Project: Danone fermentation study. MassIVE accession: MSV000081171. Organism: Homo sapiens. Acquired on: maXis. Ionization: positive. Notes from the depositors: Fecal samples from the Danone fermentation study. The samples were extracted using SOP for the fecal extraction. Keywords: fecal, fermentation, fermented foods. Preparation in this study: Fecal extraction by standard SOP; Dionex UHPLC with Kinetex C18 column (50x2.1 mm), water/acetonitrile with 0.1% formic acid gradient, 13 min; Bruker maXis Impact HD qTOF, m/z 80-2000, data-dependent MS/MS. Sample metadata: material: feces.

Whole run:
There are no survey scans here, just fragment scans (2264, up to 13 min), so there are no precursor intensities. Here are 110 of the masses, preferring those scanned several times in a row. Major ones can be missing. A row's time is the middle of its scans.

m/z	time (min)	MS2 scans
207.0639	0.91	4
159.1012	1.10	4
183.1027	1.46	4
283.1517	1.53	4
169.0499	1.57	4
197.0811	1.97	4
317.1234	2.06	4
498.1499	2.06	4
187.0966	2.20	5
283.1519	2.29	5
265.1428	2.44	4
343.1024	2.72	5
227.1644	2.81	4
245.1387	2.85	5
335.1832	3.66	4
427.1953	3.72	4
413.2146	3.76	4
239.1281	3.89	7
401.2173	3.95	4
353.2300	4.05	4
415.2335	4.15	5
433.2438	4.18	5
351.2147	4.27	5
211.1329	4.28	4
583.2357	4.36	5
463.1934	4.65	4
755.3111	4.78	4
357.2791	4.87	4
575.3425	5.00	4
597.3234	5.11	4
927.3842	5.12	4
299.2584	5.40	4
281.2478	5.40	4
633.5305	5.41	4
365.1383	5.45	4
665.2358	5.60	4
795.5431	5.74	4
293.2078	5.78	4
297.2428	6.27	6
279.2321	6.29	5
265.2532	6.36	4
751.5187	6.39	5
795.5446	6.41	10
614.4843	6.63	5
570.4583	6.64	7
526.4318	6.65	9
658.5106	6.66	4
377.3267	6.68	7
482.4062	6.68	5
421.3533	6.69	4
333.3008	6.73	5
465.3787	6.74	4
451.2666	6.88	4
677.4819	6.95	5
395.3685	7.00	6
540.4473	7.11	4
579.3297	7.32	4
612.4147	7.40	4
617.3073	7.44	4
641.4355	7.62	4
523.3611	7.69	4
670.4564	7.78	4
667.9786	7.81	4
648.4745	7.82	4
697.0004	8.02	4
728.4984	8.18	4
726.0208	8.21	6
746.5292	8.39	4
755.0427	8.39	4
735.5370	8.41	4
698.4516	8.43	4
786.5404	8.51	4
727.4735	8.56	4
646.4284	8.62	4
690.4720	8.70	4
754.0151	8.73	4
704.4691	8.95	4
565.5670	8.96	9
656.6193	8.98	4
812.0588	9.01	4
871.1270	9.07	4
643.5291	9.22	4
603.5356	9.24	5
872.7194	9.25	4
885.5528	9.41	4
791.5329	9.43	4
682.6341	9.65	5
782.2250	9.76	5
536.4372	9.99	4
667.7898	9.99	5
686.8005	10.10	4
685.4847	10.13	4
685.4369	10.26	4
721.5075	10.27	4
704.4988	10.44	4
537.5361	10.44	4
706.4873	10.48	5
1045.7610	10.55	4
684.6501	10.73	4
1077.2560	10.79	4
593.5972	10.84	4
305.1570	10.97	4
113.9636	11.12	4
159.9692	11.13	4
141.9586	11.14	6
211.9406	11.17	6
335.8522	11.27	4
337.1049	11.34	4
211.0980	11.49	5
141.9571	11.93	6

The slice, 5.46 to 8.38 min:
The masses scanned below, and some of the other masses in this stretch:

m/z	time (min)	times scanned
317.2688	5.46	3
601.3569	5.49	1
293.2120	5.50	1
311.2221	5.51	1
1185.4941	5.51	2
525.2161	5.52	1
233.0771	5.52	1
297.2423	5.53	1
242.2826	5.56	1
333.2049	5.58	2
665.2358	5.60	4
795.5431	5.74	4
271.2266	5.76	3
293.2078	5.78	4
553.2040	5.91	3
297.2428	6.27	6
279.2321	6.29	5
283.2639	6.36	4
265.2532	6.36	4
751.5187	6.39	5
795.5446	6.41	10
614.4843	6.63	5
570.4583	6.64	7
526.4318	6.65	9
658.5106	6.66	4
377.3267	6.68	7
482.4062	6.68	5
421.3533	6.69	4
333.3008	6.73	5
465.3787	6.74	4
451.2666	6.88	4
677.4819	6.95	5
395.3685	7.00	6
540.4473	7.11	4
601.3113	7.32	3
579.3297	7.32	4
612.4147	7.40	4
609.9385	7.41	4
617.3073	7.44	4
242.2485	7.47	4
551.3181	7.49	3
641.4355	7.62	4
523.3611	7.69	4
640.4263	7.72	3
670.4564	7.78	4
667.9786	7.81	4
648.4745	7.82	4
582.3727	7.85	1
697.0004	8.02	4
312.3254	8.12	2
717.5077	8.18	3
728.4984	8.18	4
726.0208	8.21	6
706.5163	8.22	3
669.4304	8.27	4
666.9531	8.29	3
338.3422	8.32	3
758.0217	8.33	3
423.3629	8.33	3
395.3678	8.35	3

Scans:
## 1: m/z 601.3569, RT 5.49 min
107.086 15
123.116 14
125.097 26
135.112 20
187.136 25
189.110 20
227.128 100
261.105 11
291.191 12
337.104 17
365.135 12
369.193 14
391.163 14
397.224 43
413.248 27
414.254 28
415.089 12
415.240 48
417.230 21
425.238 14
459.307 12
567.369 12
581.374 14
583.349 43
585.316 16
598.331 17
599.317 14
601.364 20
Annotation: Formula candidates: C30H50N4NaO7+, score 0.17. Mass differences fit H2O to 583.349, H2S to 567.369. Fragments with one fitting formula: 125.097 C8H13O+, 107.086 C8H11+.

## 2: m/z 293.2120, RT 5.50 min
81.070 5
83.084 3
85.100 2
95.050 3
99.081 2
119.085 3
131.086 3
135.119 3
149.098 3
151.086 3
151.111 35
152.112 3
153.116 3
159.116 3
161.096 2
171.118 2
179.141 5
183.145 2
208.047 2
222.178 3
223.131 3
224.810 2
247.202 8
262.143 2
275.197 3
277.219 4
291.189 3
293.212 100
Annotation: Tentative composition C18H29O3+.
Peaks:
81.070 = C6H9+
95.050 = C6H7O+ (loss of C12H22O2)
99.081 = C6H11O+ (loss of C12H18O2)
119.085 = C9H11+ (loss of C9H18O3)
131.086 = C10H11+ (loss of C8H18O3)
151.111 = C10H15O+ (loss of C8H14O2)
159.116 = C12H15+ (loss of C6H14O3)
161.096 = C11H13O+ (loss of C7H16O2)
293.212 = C18H29O3+ precursor

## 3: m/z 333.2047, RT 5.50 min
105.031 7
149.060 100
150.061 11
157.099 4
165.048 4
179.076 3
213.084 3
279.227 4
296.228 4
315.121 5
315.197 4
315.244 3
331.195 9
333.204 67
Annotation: Formula candidates: C20H29O4+, score 0.55. The first would be C20H28O4 as [M+H]+.

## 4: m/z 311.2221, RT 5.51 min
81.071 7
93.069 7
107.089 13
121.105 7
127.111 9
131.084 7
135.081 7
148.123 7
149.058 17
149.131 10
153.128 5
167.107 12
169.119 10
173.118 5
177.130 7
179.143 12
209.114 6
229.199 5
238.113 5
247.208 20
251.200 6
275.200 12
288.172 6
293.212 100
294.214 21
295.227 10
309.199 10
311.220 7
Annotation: C18H31O4+; most likely C18H30O4 as [M+H]+. No structure assigned.
Peaks:
81.071 = C6H9+
135.081 = C9H11O+ (loss of C9H20O3)
153.128 = C10H17O+ (loss of C8H14O3)
167.107 = C10H15O2+ (loss of C8H16O2)
173.118 = C9H17O3+ (loss of C9H14O)
179.143 = C12H19O+ (loss of C6H12O3)
251.200 = C16H27O2+ (loss of C2H4O2)
275.200 = C18H27O2+ (loss of 2 H2O)
293.212 = C18H29O3+ (loss of H2O)
311.220 = C18H31O4+ precursor

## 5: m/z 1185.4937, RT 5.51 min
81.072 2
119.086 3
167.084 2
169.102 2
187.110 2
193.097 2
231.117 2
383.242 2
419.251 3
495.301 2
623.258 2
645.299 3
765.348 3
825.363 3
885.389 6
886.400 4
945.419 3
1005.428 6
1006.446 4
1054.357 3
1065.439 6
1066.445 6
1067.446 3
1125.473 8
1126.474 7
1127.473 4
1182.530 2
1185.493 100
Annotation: Mass differences fit C2H4O2 to 1125.473, C6H12O6 to 1005.428. Fragments with one fitting formula: 119.086 C9H11+.

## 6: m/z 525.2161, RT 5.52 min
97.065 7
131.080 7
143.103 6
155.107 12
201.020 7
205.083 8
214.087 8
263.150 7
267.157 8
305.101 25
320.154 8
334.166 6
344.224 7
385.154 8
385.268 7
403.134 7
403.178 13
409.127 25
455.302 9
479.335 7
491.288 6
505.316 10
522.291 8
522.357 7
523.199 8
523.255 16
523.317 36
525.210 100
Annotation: Fragments with one fitting formula: 155.107 C9H15O2+, 97.065 C6H9O+.

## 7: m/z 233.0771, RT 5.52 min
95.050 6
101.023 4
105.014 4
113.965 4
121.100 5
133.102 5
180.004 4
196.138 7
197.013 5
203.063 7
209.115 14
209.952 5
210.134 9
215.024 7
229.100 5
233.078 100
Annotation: Tentative composition C11H14NaO4+. A better scan would help confirm this.

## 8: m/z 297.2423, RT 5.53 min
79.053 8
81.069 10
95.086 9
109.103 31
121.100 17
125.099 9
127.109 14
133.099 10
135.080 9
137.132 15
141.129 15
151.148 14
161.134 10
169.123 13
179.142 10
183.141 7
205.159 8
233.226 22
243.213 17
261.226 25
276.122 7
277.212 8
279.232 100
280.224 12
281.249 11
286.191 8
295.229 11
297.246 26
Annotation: Composition C18H33O3+; not identified further.

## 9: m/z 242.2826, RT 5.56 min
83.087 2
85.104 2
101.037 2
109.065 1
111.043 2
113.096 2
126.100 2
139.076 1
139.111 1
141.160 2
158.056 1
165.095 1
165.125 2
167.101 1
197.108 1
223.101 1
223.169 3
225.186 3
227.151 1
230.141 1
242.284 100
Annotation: Tentative composition C16H36N+. A better scan would help confirm this.

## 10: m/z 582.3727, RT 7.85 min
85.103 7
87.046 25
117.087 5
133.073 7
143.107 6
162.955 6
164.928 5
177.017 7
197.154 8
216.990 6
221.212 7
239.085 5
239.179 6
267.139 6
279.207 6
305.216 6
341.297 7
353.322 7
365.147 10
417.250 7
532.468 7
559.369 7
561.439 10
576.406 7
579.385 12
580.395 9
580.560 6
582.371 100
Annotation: Unassigned.

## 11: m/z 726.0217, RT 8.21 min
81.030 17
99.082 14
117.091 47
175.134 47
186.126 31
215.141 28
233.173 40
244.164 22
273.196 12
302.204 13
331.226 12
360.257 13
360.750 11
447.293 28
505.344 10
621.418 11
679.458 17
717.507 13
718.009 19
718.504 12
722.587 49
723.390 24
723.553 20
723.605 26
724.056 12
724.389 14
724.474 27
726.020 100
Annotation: No confident match or formula.

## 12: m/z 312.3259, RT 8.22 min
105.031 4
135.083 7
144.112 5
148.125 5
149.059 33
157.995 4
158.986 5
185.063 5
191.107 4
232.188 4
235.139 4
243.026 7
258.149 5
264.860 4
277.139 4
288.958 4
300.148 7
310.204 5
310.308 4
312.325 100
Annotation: Tentative composition C20H42NO+. A better scan would help confirm this.

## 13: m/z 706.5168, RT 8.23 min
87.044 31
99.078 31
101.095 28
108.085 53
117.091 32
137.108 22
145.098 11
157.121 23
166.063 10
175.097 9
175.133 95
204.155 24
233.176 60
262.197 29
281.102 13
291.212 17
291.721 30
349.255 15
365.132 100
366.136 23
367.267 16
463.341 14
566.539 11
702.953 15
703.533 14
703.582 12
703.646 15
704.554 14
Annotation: Fragments with one fitting formula: 137.108 C8H13N2+, 87.044 C4H7O2+.

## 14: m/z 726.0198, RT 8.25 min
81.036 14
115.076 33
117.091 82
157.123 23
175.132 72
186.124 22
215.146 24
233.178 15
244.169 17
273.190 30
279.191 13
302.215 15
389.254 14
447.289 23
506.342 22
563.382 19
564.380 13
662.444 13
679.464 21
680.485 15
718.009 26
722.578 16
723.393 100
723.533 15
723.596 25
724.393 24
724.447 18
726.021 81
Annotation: Fragments with one fitting formula: 157.123 C9H17O2+, 115.076 C6H11O2+.

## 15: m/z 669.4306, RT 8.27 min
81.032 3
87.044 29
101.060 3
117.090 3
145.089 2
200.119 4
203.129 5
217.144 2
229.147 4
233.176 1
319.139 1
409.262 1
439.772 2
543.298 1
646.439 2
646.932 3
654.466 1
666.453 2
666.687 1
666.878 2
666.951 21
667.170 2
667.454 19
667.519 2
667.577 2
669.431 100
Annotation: Fragments with one fitting formula: 101.060 C5H9O2+, 87.044 C4H7O2+.

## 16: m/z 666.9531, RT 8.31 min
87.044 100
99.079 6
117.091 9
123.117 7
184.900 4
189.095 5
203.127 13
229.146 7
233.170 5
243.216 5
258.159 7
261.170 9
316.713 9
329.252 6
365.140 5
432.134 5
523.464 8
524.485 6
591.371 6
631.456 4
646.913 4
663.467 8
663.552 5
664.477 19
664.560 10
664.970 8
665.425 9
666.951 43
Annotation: Fragments with one fitting formula: 123.117 C9H15+, 87.044 C4H7O2+.

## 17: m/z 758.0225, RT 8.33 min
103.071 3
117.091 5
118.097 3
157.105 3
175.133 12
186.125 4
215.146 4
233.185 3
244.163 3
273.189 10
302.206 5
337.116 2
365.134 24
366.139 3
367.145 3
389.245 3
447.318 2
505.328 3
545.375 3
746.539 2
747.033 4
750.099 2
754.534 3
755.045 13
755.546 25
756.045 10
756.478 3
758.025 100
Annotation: Fragments with one fitting formula: 118.097 C4H12N3O+, 117.091 C6H13O2+.

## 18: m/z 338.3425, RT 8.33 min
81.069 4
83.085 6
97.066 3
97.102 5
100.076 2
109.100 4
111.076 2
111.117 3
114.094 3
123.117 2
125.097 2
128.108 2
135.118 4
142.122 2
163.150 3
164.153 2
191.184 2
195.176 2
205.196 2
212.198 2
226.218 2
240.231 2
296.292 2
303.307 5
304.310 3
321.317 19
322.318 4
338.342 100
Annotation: Likely the lipid FA 22:1 amide (C22H43NO, [M+H]+). A better scan would help confirm this.
Peaks:
83.085 = C6H11+
97.102 = C7H13+
100.076 = C5H10NO+
111.117 = C8H15+
123.117 = C9H15+
125.097 = C8H13O+
128.108 = C7H14NO+
135.118 = C10H15+
142.122 = C8H16NO+ (loss of C14H28)
195.176 = C13H23O+ (loss of C9H21N)
226.218 = C14H28NO+ (loss of C8H16)
240.231 = C15H30NO+ (loss of C7H14)
321.317 = C22H41O+ (loss of NH3)
338.342 = C22H44NO+ precursor

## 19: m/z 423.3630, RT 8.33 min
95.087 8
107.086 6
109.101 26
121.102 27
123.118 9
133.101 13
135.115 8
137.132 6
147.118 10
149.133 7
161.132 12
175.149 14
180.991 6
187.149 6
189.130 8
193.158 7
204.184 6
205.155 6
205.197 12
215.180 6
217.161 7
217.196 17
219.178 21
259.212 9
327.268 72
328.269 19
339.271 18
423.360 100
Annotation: Tentative composition C30H47O+.
Peaks:
95.087 = C7H11+
107.086 = C8H11+
109.101 = C8H13+
121.102 = C9H13+
133.101 = C10H13+
137.132 = C10H17+
149.133 = C11H17+
161.132 = C12H17+
175.149 = C13H19+
187.149 = C14H19+
215.180 = C16H23+
217.196 = C16H25+
327.268 = C23H35O+ (loss of C7H12)
423.360 = C30H47O+ precursor

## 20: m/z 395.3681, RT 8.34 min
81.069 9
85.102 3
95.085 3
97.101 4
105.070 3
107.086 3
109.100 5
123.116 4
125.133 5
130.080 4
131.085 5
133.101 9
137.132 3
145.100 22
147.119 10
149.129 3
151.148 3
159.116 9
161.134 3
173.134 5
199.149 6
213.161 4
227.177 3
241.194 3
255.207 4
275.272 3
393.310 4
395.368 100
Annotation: Composition C29H47+; not identified further. A better scan would help confirm this.

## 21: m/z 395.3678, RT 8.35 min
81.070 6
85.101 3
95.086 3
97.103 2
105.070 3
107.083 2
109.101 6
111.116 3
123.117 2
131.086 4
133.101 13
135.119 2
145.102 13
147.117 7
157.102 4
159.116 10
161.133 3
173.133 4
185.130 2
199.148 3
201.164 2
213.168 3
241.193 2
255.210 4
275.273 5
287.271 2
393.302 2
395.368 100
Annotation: Tentative composition C29H47+.
Possible structures (probability):
Ikshusterol, CCC(CCC(C)C1CCC2C3C(O)C=C4CC(O)CCC4(C)C3CCC12C)C(C)C as [M+H-2H2O]+: 0.19
Stigmast-4-ene-3,6-diol, CCC(CCC(C)C1CCC2C3CC(O)C4=CC(O)CCC4(C)C3CCC12C)C(C)C as [M+H-2H2O]+: 0.04
CCC(CCC(C)C1CCC2C3C=CC4=CC=CCC4(C)C3CCC12C)C(C)C as [M+H]+: 0.04
something else: 0.73
Peaks:
81.070 = C6H9+
85.101 = C6H13+
95.086 = C7H11+
105.070 = C8H9+
109.101 = C8H13+
111.116 = C8H15+
123.117 = C9H15+
131.086 = C10H11+
133.101 = C10H13+
145.102 = C11H13+
147.117 = C11H15+
157.102 = C12H13+
159.116 = C12H15+
161.133 = C12H17+
173.133 = C13H17+
199.148 = C15H19+ (loss of C14H28)
201.164 = C15H21+ (loss of C14H26)
255.210 = C19H27+ (loss of C10H20)
275.273 = C20H35+ (loss of C9H12)
395.368 = C29H47+ precursor

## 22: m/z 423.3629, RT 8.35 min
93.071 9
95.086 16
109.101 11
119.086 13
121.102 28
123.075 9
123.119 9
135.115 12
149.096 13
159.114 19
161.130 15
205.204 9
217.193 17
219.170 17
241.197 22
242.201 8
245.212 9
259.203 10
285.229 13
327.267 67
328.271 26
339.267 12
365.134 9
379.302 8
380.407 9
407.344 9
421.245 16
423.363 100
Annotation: Tentative composition C30H47O+.

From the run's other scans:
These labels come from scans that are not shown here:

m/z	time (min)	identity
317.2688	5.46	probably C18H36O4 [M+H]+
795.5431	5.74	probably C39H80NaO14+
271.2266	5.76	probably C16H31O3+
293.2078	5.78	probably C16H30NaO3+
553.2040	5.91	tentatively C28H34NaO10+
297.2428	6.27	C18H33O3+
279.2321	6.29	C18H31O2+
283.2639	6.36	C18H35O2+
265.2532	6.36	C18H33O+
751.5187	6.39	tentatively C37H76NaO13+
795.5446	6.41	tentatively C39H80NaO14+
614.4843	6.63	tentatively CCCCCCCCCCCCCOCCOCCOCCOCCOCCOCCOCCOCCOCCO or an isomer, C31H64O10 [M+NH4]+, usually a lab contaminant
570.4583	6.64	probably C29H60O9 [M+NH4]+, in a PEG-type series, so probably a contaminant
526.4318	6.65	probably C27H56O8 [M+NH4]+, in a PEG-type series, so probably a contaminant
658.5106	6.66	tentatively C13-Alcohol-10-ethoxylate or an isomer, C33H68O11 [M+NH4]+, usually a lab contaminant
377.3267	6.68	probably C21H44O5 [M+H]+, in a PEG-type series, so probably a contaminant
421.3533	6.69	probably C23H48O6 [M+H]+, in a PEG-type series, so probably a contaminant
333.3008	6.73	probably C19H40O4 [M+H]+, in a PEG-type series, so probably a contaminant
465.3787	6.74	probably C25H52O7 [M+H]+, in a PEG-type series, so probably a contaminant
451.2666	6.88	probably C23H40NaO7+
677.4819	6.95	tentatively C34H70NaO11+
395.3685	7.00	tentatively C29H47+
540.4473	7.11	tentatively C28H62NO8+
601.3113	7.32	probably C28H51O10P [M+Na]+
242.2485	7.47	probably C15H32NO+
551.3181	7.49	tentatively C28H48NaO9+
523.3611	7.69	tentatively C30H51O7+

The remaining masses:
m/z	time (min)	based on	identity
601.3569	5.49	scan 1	unlabelled
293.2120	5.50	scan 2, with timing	probably [M+H-H2O]+ of the molecule that gives 311.2221 (C18H30O4)
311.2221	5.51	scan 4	probably C18H30O4 [M+H]+
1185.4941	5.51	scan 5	unlabelled
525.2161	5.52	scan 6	unlabelled
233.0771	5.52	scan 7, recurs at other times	tentatively C11H14NaO4+ (perhaps background, or a peak's tail)
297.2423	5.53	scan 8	probably C18H33O3+
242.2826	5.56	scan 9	tentatively C16H36N+
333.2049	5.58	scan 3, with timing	probably [M+Na]+ of the molecule that gives 311.2221 (C18H30O4)
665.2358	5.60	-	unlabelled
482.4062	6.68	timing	probably [M+NH4]+ of the molecule that gives 465.3787 (C25H52O7), in a PEG-type series, so probably a contaminant
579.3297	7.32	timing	probably [M+H]+ of the molecule that gives 601.3113 (C28H51O10P)
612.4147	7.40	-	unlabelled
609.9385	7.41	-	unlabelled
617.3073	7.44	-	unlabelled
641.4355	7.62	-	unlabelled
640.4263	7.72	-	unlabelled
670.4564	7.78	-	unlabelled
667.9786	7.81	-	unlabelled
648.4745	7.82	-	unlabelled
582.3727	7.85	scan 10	unlabelled
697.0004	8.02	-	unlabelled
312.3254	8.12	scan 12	tentatively C20H42NO+
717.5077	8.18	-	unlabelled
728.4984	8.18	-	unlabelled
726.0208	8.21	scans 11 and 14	unlabelled
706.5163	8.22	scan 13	unlabelled
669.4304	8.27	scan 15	unlabelled
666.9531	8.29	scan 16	unlabelled
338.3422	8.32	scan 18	likely FA 22:1 amide, C22H43NO [M+H]+, usually a lab contaminant
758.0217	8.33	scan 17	unlabelled
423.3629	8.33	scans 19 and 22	tentatively C30H47O+
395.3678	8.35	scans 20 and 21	probably C29H47+

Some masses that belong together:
- At 5.51 min, 3 masses probably come from one molecule, C18H30O4: 311.2221 [M+H]+, 333.2049 [M+Na]+ and 293.2120 [M+H-H2O]+.
- At 6.74 min, 2 masses probably come from one molecule, C25H52O7, in a PEG-type series, so probably a contaminant: 465.3787 [M+H]+ and 482.4062 [M+NH4]+.
- At 7.32 min, 2 masses probably come from one molecule, C28H51O10P: 601.3113 [M+Na]+ and 579.3297 [M+H]+.